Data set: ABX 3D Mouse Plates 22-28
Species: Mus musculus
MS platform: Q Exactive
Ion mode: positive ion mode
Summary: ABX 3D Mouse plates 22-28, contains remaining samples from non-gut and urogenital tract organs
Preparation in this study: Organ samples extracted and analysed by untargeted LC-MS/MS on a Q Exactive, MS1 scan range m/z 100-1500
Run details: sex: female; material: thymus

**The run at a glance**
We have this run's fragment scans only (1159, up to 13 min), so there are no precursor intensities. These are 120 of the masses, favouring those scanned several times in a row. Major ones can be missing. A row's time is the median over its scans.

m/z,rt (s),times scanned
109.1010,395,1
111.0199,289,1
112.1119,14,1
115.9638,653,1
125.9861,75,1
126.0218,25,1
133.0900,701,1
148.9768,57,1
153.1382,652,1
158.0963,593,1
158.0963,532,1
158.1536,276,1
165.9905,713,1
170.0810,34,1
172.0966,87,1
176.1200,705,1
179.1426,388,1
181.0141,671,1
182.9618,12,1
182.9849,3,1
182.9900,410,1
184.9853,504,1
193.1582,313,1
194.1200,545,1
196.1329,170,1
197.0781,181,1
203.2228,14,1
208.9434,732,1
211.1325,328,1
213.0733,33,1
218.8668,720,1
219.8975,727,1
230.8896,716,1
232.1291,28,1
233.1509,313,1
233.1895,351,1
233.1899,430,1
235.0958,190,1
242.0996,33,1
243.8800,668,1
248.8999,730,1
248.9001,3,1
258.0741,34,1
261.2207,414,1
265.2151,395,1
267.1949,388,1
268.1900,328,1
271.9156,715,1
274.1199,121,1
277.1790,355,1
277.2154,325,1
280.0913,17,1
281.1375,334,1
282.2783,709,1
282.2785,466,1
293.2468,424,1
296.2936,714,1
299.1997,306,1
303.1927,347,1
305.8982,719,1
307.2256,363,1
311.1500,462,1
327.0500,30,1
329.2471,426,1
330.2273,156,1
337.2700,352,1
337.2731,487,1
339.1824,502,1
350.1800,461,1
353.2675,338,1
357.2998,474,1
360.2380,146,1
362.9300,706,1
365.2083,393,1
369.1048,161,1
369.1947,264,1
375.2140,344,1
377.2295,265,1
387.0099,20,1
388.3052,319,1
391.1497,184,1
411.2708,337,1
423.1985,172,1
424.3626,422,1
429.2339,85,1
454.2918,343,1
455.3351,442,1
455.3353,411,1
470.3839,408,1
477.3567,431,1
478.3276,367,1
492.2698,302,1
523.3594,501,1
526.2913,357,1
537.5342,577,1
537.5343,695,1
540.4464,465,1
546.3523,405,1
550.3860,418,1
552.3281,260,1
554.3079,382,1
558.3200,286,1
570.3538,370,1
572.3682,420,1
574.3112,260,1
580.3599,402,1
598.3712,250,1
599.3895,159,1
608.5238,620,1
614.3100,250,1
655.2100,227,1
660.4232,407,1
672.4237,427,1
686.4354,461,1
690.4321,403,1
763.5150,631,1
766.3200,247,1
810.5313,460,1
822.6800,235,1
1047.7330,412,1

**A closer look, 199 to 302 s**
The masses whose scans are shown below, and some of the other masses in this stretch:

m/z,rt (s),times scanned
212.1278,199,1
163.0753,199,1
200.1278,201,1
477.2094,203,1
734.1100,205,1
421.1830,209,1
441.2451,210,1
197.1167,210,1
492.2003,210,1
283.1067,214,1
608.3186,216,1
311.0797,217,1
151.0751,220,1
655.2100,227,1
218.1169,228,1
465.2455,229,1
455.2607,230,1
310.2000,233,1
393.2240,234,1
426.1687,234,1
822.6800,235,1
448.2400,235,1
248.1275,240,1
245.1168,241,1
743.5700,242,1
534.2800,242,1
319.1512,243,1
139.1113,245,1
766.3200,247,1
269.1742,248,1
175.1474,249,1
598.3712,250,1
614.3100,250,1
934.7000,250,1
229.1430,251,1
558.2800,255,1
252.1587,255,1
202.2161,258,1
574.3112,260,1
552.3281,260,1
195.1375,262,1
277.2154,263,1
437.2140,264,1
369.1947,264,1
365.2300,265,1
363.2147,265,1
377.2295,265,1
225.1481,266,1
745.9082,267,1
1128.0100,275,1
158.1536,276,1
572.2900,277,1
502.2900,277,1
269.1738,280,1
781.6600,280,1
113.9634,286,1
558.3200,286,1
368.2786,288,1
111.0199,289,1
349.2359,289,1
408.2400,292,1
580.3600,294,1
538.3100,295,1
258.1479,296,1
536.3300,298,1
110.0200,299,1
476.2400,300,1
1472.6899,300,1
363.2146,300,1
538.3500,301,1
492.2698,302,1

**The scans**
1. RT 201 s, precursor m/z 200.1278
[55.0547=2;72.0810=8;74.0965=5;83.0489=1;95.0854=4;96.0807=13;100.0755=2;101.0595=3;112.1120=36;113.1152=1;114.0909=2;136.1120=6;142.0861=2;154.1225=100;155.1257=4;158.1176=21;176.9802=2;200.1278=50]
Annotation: C10H18NO3+; most likely C10H17NO3 as [M+H]+. No structure assigned. (p = 0.97). Likely class: Carboxylic acids and derivatives.
Annotated peaks:
- 72.0810 C4H10N+
- 74.0965 C4H12N+
- 96.0807 C6H10N+
- 112.1120 C7H14N+ (loss of C3H4O3)
- 136.1120 C9H14N+ (loss of CH2O2 + H2O)
- 154.1225 C9H16NO+ (loss of CH2O2)
- 158.1176 C8H16NO2+ (loss of C2H2O)
- 200.1278 C10H18NO3+ precursor
Chance of each structure for C10H17NO3 [M+H]+:
- CC(=O)CC(C)=NC(C(=O)O)C(C)C (in silico) 0.15
- something else 0.85

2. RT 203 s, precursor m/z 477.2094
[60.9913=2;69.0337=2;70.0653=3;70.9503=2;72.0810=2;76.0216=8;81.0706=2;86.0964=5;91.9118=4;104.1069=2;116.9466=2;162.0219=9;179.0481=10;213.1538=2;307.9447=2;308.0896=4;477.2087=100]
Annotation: Small ions: 104.1069 C5H14NO+, 86.0964 C5H12N+, 72.0810 C4H10N+, 70.0653 C4H8N+, 69.0337 C4H5O+.

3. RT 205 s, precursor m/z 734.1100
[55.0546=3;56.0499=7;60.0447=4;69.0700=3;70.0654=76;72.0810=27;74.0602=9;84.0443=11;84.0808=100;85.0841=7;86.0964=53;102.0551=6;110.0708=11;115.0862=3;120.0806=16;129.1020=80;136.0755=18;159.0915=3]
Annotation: Small ions: 136.0755 C8H10NO+, 129.1020 C6H13N2O+, 120.0806 C8H10N+, 110.0708 C5H8N3+, 102.0551 C4H8NO2+, 86.0964 C5H12N+, 84.0808 C5H10N+, 84.0443 C4H6NO+, 74.0602 C3H8NO+, 72.0810 C4H10N+, 70.0654 C4H8N+, 56.0499 C3H6N+.

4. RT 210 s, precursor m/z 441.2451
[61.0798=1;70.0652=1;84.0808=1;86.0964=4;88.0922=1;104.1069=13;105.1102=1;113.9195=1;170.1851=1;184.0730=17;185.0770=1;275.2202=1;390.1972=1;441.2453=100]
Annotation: Tentatively the lipid PC 11:0 (C19H38NO8P, [M+H]+). What was isolated is the M+1 isotope of that ion. (p = 0.72)

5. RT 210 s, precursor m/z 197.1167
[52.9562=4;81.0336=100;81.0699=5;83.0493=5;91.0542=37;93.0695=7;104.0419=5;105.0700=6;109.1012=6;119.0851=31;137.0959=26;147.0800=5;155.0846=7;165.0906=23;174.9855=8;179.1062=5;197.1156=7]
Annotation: The ion is C11H17O3+. (p = 0.99).
Annotated peaks:
- 81.0336 C5H5O+
- 81.0699 C6H9+
- 83.0493 C5H7O+
- 91.0542 C7H7+
- 93.0695 C7H9+
- 105.0700 C8H9+ (loss of C3H8O3)
- 109.1012 C8H13+ (loss of C3H4O3)
- 119.0851 C9H11+ (loss of C2H6O3)
- 137.0959 C9H13O+ (loss of C2H4O2)
- 147.0800 C10H11O+
- 165.0906 C10H13O2+ (loss of CH4O)
- 179.1062 C11H15O2+ (loss of H2O)
- 197.1156 C11H17O3+ precursor

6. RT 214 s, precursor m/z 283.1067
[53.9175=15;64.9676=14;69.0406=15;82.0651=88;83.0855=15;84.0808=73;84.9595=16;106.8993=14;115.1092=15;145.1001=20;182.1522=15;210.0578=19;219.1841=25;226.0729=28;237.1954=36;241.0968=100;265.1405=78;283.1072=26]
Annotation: Losses from the precursor: C2H2O to 241.0968. Small ions: 84.0808 C5H10N+, 83.0855 C6H11+, 82.0651 C5H8N+.

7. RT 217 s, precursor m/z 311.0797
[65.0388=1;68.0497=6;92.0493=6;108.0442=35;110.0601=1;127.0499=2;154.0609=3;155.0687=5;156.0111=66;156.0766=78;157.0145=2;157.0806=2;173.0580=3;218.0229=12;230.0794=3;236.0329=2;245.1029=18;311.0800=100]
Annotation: [M+H]+ of Sulfadimethoxine (C12H14N4O4S); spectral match. COc1cc(NS(=O)(=O)c2ccc(N)cc2)nc(OC)n1 Alternative with the same formula: Sulfadoxine (COc1ncnc(NS(=O)(=O)c2ccc(N)cc2)c1OC).
Annotated peaks:
- 65.0388 C5H5+
- 92.0493 C6H6N+
- 108.0442 C6H6NO+
- 110.0601 C6H8NO+
- 127.0499 C5H7N2O2+
- 154.0609 C6H8N3O2+
- 156.0111 C6H6NO2S+
- 156.0766 C6H10N3O2+
- 218.0229 C6H8N3O4S+ (loss of C6H7N)
- 245.1029 C12H13N4O2+ (loss of H2O2S)
- 311.0800 C12H15N4O4S+ precursor

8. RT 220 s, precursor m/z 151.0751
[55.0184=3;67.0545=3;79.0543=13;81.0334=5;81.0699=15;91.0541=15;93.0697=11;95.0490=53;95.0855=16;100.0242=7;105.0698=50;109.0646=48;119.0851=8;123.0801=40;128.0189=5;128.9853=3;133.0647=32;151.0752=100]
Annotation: The ion is C9H11O2+. (p = 1.00).
Annotated peaks:
- 55.0184 C3H3O+ (loss of C6H8O)
- 67.0545 C5H7+ (loss of C4H4O2)
- 79.0543 C6H7+ (loss of C3H4O2)
- 81.0334 C5H5O+ (loss of C4H6O)
- 81.0699 C6H9+ (loss of C3H2O2)
- 91.0541 C7H7+ (loss of C2H4O2)
- 93.0697 C7H9+ (loss of C2H2O2)
- 95.0490 C6H7O+ (loss of C3H4O)
- 95.0855 C7H11+ (loss of C2O2)
- 105.0698 C8H9+ (loss of CH2O2)
- 109.0646 C7H9O+ (loss of C2H2O)
- 123.0801 C8H11O+ (loss of CO)
- 133.0647 C9H9O+ (loss of H2O)
- 151.0752 C9H11O2+ precursor

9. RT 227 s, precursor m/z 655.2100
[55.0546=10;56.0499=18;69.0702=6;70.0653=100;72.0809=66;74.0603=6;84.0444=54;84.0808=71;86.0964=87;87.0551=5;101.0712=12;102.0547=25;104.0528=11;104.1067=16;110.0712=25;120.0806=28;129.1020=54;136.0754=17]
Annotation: Small ions: 136.0754 C8H10NO+, 129.1020 C6H13N2O+, 120.0806 C8H10N+, 110.0712 C5H8N3+, 104.1067 C5H14NO+, 102.0547 C4H8NO2+, 101.0712 C4H9N2O+, 87.0551 C3H7N2O+, 86.0964 C5H12N+, 84.0808 C5H10N+, 84.0444 C4H6NO+, 74.0603 C3H8NO+, 72.0809 C4H10N+, 70.0653 C4H8N+, 69.0702 C5H9+, 56.0499 C3H6N+, 55.0546 C4H7+.

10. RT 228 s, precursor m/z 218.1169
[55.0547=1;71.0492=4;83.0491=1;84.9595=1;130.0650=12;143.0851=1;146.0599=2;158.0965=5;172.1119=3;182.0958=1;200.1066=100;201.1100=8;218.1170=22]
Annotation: C13H16NO2+; most likely C13H15NO2 as [M+H]+. No structure assigned. (p = 0.98).
Annotated peaks:
- 130.0650 C9H8N+ (loss of C4H8O2)
- 158.0965 C11H12N+ (loss of C2H4O2)
- 200.1066 C13H14NO+ (loss of H2O)
- 218.1170 C13H16NO2+ precursor
Chance of each structure for C13H15NO2 [M+H]+:
- 4-(1H-indol-3-yl)-3-methylbutanoic acid, CC(CC(=O)O)Cc1c[nH]c2ccccc12 0.15
- 1-hydroxy-1-(1H-indol-3-yl)-3-methylbutan-2-one, CC(C)C(=O)C(O)c1c[nH]c2ccccc12 0.11
- something else 0.74

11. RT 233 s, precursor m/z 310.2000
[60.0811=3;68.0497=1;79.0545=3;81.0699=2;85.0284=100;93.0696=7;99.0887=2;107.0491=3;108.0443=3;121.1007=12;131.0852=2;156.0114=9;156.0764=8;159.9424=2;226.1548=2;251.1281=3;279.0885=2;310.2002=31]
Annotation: Level 3: CAR 10:3 | C17H27NO4 | [M+H]+.
Annotated peaks:
- 85.0284 C4H5O2+
- 93.0696 C7H9+
- 121.1007 C9H13+
- 310.2002 C17H28NO4+ precursor

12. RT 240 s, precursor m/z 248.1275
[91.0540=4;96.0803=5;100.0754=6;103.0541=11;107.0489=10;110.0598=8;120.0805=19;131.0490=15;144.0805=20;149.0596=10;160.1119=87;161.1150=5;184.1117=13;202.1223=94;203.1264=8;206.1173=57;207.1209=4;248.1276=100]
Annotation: C14H18NO3+; most likely C14H17NO3 as [M+H]+. No structure assigned. (p = 0.99).
Annotated peaks:
- 91.0540 C7H7+
- 96.0803 C6H10N+
- 100.0754 C5H10NO+
- 103.0541 C8H7+
- 107.0489 C7H7O+
- 110.0598 C6H8NO+
- 120.0805 C8H10N+
- 131.0490 C9H7O+
- 144.0805 C10H10N+
- 149.0596 C9H9O2+ (loss of C5H9NO)
- 160.1119 C11H14N+ (loss of C3H4O3)
- 184.1117 C13H14N+ (loss of CH2O2 + H2O)
- 202.1223 C13H16NO+ (loss of CH2O2)
- 206.1173 C12H16NO2+ (loss of C2H2O)
- 248.1276 C14H18NO3+ precursor
Chance of each structure for C14H17NO3 [M+H]+:
- 2-(4-oxopent-2-en-2-ylamino)-3-phenylpropanoic acid, CC(=O)C=C(C)NC(Cc1ccccc1)C(=O)O 0.44
- something else 0.56

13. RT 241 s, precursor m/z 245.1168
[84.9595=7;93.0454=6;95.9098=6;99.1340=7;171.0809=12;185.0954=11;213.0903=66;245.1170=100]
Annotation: The ion is C15H17O3+. (p = 1.00).
Annotated peaks:
- 171.0809 C12H11O+ (loss of C3H6O2)
- 185.0954 C13H13O+ (loss of C2H4O2)
- 213.0903 C14H13O2+ (loss of CH4O)
- 245.1170 C15H17O3+ precursor

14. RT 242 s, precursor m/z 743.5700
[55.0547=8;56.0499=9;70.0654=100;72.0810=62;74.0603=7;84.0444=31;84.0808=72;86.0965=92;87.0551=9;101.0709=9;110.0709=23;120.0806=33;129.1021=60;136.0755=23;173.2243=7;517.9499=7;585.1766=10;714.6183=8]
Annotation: Small ions: 136.0755 C8H10NO+, 129.1021 C6H13N2O+, 120.0806 C8H10N+, 110.0709 C5H8N3+, 101.0709 C4H9N2O+, 87.0551 C3H7N2O+, 86.0965 C5H12N+, 84.0808 C5H10N+, 84.0444 C4H6NO+, 74.0603 C3H8NO+, 72.0810 C4H10N+, 70.0654 C4H8N+, 56.0499 C3H6N+, 55.0547 C4H7+.

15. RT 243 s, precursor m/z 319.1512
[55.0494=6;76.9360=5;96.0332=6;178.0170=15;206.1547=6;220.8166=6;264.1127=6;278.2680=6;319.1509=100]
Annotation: Tentative composition C16H24NaO5+. This ion alone may not settle the call.

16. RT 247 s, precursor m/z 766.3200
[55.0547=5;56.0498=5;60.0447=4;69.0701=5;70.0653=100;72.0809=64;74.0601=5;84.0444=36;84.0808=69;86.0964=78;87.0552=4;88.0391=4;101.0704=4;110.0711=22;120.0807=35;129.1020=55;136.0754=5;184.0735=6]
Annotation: Small ions: 136.0754 C8H10NO+, 129.1020 C6H13N2O+, 120.0807 C8H10N+, 110.0711 C5H8N3+, 86.0964 C5H12N+, 84.0808 C5H10N+, 84.0444 C4H6NO+, 74.0601 C3H8NO+, 72.0809 C4H10N+, 70.0653 C4H8N+, 69.0701 C5H9+, 56.0498 C3H6N+, 55.0547 C4H7+.

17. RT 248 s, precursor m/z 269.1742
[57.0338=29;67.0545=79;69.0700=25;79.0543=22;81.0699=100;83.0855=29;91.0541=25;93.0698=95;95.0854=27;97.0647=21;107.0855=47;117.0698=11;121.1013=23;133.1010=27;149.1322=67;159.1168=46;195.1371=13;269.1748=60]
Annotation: The ion is C15H25O4+. (p = 1.00).
Annotated peaks:
- 57.0338 C3H5O+
- 67.0545 C5H7+
- 69.0700 C5H9+
- 79.0543 C6H7+
- 81.0699 C6H9+
- 83.0855 C6H11+
- 91.0541 C7H7+
- 93.0698 C7H9+
- 95.0854 C7H11+
- 97.0647 C6H9O+
- 107.0855 C8H11+
- 117.0698 C9H9+
- 121.1013 C9H13+
- 133.1010 C10H13+
- 149.1322 C11H17+
- 159.1168 C12H15+
- 195.1371 C12H19O2+ (loss of C3H6O2)
- 269.1748 C15H25O4+ precursor

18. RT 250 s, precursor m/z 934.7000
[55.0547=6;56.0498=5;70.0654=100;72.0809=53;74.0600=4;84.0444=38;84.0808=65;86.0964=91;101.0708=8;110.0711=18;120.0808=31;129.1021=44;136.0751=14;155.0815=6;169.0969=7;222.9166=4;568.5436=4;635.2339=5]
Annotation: Small ions: 169.0969 C8H13N2O2+, 155.0815 C7H11N2O2+, 129.1021 C6H13N2O+, 120.0808 C8H10N+, 110.0711 C5H8N3+, 101.0708 C4H9N2O+, 86.0964 C5H12N+, 84.0808 C5H10N+, 84.0444 C4H6NO+, 72.0809 C4H10N+, 70.0654 C4H8N+, 56.0498 C3H6N+, 55.0547 C4H7+.

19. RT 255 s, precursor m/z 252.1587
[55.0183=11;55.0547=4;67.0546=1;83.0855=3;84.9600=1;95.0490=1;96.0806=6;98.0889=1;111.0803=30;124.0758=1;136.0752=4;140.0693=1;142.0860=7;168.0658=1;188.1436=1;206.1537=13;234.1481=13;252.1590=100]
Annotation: C14H22NO3+; most likely C14H21NO3 as [M+H]+. No structure assigned. (p = 0.82).
Annotated peaks:
- 55.0183 C3H3O+
- 55.0547 C4H7+
- 83.0855 C6H11+
- 95.0490 C6H7O+
- 96.0806 C6H10N+
- 111.0803 C7H11O+
- 136.0752 C8H10NO+
- 142.0860 C7H12NO2+
- 168.0658 C8H10NO3+ (loss of C6H12)
- 206.1537 C13H20NO+ (loss of CH2O2)
- 234.1481 C14H20NO2+ (loss of H2O)
- 252.1590 C14H22NO3+ precursor

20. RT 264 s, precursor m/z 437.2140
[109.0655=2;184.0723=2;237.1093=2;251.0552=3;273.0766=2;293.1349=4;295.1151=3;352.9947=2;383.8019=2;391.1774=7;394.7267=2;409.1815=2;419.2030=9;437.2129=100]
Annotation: The ion is C21H34NaO8+. (p = 0.91).
Annotated peaks:
- 109.0655 C7H9O+
- 237.1093 C11H18NaO4+
- 293.1349 C14H22NaO5+
- 295.1151 C13H20NaO6+
- 409.1815 C19H30NaO8+ (loss of C2H4)
- 419.2030 C21H32NaO7+ (loss of H2O)
- 437.2129 C21H34NaO8+ precursor

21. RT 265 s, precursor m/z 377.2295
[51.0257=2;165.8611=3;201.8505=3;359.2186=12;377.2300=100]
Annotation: The ion is C20H34NaO5+. (p = 0.96).
Annotated peaks:
- 359.2186 C20H32NaO4+ (loss of H2O)
- 377.2300 C20H34NaO5+ precursor

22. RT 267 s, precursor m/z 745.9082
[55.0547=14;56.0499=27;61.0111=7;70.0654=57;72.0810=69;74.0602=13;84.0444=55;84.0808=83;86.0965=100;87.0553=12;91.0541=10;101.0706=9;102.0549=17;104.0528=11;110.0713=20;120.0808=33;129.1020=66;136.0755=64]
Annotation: Small ions: 136.0755 C8H10NO+, 129.1020 C6H13N2O+, 120.0808 C8H10N+, 110.0713 C5H8N3+, 102.0549 C4H8NO2+, 101.0706 C4H9N2O+, 91.0541 C7H7+, 87.0553 C3H7N2O+, 86.0965 C5H12N+, 84.0808 C5H10N+, 84.0444 C4H6NO+, 74.0602 C3H8NO+, 72.0810 C4H10N+, 70.0654 C4H8N+, 56.0499 C3H6N+, 55.0547 C4H7+.

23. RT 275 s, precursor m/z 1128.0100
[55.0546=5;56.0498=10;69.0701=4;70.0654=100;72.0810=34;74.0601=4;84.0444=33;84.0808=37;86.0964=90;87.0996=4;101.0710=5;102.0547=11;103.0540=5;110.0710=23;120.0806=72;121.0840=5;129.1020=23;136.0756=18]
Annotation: Small ions: 136.0756 C8H10NO+, 129.1020 C6H13N2O+, 120.0806 C8H10N+, 110.0710 C5H8N3+, 103.0540 C8H7+, 102.0547 C4H8NO2+, 101.0710 C4H9N2O+, 86.0964 C5H12N+, 84.0808 C5H10N+, 84.0444 C4H6NO+, 72.0810 C4H10N+, 70.0654 C4H8N+, 56.0498 C3H6N+.

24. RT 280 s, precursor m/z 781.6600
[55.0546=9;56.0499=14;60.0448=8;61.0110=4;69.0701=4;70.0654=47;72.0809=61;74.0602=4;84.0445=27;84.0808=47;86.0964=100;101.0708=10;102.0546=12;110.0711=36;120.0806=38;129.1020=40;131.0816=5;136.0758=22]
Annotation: Small ions: 136.0758 C8H10NO+, 129.1020 C6H13N2O+, 120.0806 C8H10N+, 110.0711 C5H8N3+, 102.0546 C4H8NO2+, 101.0708 C4H9N2O+, 86.0964 C5H12N+, 84.0808 C5H10N+, 84.0445 C4H6NO+, 72.0809 C4H10N+, 70.0654 C4H8N+, 60.0448 C2H6NO+, 56.0499 C3H6N+, 55.0546 C4H7+.

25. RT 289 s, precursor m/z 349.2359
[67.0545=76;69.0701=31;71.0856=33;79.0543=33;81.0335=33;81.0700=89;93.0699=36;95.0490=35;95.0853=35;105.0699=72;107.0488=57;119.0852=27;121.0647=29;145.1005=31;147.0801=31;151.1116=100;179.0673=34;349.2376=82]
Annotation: Tentative composition C21H33O4+. (p = 0.79).
Annotated peaks:
- 67.0545 C5H7+
- 69.0701 C5H9+
- 71.0856 C5H11+
- 79.0543 C6H7+
- 81.0335 C5H5O+
- 81.0700 C6H9+
- 93.0699 C7H9+
- 95.0490 C6H7O+
- 95.0853 C7H11+
- 105.0699 C8H9+
- 107.0488 C7H7O+
- 119.0852 C9H11+
- 121.0647 C8H9O+
- 145.1005 C11H13+
- 147.0801 C10H11O+
- 151.1116 C10H15O+
- 349.2376 C21H33O4+ precursor

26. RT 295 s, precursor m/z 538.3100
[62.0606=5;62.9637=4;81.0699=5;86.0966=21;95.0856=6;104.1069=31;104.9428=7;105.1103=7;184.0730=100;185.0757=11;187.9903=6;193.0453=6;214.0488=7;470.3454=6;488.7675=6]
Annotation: Tentatively the lipid PC 17:1;O (C25H48NO9P, [M+H]+). (p = 0.53).
Annotated peaks:
- 62.0606 C2H8NO+
- 81.0699 C6H9+
- 86.0966 C5H12N+
- 95.0856 C7H11+
- 104.1069 C5H14NO+
- 184.0730 C5H15NO4P+
- 214.0488 C12H8NO3+

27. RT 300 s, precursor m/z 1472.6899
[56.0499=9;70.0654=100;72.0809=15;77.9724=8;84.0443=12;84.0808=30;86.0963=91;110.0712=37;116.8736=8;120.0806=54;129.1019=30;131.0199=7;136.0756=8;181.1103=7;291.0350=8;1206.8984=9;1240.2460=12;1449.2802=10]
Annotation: Small ions: 136.0756 C8H10NO+, 129.1019 C6H13N2O+, 120.0806 C8H10N+, 110.0712 C5H8N3+, 86.0963 C5H12N+, 84.0808 C5H10N+, 84.0443 C4H6NO+, 72.0809 C4H10N+, 70.0654 C4H8N+, 56.0499 C3H6N+.

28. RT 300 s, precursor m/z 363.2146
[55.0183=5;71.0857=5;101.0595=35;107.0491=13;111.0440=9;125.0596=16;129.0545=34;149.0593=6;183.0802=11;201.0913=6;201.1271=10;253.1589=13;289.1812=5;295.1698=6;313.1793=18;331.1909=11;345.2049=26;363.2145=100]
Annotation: Tentative composition C21H31O5+. A better scan would help confirm this. (p = 0.87).
Annotated peaks:
- 55.0183 C3H3O+
- 71.0857 C5H11+
- 101.0595 C5H9O2+
- 107.0491 C7H7O+
- 111.0440 C6H7O2+
- 125.0596 C7H9O2+
- 129.0545 C6H9O3+
- 149.0593 C9H9O2+
- 183.0802 C13H11O+
- 201.0913 C13H13O2+
- 201.1271 C14H17O+
- 253.1589 C18H21O+
- 295.1698 C20H23O2+
- 313.1793 C20H25O3+
- 331.1909 C20H27O4+ (loss of CH4O)
- 345.2049 C21H29O4+ (loss of H2O)
- 363.2145 C21H31O5+ precursor

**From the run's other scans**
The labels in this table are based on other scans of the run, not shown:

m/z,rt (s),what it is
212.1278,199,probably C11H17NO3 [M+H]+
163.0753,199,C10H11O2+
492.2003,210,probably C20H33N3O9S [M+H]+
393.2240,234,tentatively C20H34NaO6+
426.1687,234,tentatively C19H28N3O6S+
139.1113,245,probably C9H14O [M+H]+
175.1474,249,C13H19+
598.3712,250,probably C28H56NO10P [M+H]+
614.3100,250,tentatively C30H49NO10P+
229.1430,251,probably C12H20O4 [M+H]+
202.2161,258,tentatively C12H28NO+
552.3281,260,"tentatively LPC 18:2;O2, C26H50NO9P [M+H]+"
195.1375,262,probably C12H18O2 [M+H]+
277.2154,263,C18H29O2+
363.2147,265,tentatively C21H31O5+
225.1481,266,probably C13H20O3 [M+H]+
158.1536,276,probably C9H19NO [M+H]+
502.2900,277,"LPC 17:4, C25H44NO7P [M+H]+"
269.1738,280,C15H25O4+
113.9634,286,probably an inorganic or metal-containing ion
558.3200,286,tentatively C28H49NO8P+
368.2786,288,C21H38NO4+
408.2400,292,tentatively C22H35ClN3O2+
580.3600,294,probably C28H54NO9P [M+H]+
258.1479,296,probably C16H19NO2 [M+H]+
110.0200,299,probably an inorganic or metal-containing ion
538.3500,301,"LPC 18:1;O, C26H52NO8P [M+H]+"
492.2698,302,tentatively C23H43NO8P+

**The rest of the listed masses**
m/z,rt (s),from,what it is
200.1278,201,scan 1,probably C10H17NO3 [M+H]+
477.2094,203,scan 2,not assigned
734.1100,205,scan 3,not assigned
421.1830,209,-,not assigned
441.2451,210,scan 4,perhaps an isotope peak of C19H39NO8P+
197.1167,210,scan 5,C11H17O3+
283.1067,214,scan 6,not assigned
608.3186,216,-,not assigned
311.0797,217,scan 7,"putatively Sulfadimethoxine or an isomer, C12H14N4O4S [M+H]+, often an added standard"
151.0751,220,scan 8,C9H11O2+
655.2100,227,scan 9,not assigned
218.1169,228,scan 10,probably C13H15NO2 [M+H]+
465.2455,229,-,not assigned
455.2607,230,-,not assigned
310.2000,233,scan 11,"CAR 10:3, C17H27NO4 [M+H]+"
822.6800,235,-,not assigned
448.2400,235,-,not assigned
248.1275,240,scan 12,probably C14H17NO3 [M+H]+
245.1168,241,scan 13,C15H17O3+
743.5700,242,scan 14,not assigned
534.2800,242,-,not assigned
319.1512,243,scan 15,tentatively C16H24NaO5+
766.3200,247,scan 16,not assigned
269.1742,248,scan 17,C15H25O4+
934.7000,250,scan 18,not assigned
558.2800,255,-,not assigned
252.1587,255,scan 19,probably C14H21NO3 [M+H]+
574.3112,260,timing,probably [M+Na]+ of the molecule that gives 552.3281 (tentatively LPC 18:2;O2)
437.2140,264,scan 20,C21H34NaO8+
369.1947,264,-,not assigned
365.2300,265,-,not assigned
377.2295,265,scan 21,C20H34NaO5+
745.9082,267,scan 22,not assigned
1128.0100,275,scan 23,not assigned
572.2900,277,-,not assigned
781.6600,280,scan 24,not assigned
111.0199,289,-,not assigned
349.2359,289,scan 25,tentatively C21H33O4+
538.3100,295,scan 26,"tentatively PC 17:1;O, C25H48NO9P [M+H]+"
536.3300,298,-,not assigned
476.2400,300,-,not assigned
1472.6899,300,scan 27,not assigned
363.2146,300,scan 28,tentatively C21H31O5+

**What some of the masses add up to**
- At 260 s, 2 masses probably come from one molecule, tentatively LPC 18:2;O2 (C26H50NO9P): 552.3281 [M+H]+ and 574.3112 [M+Na]+.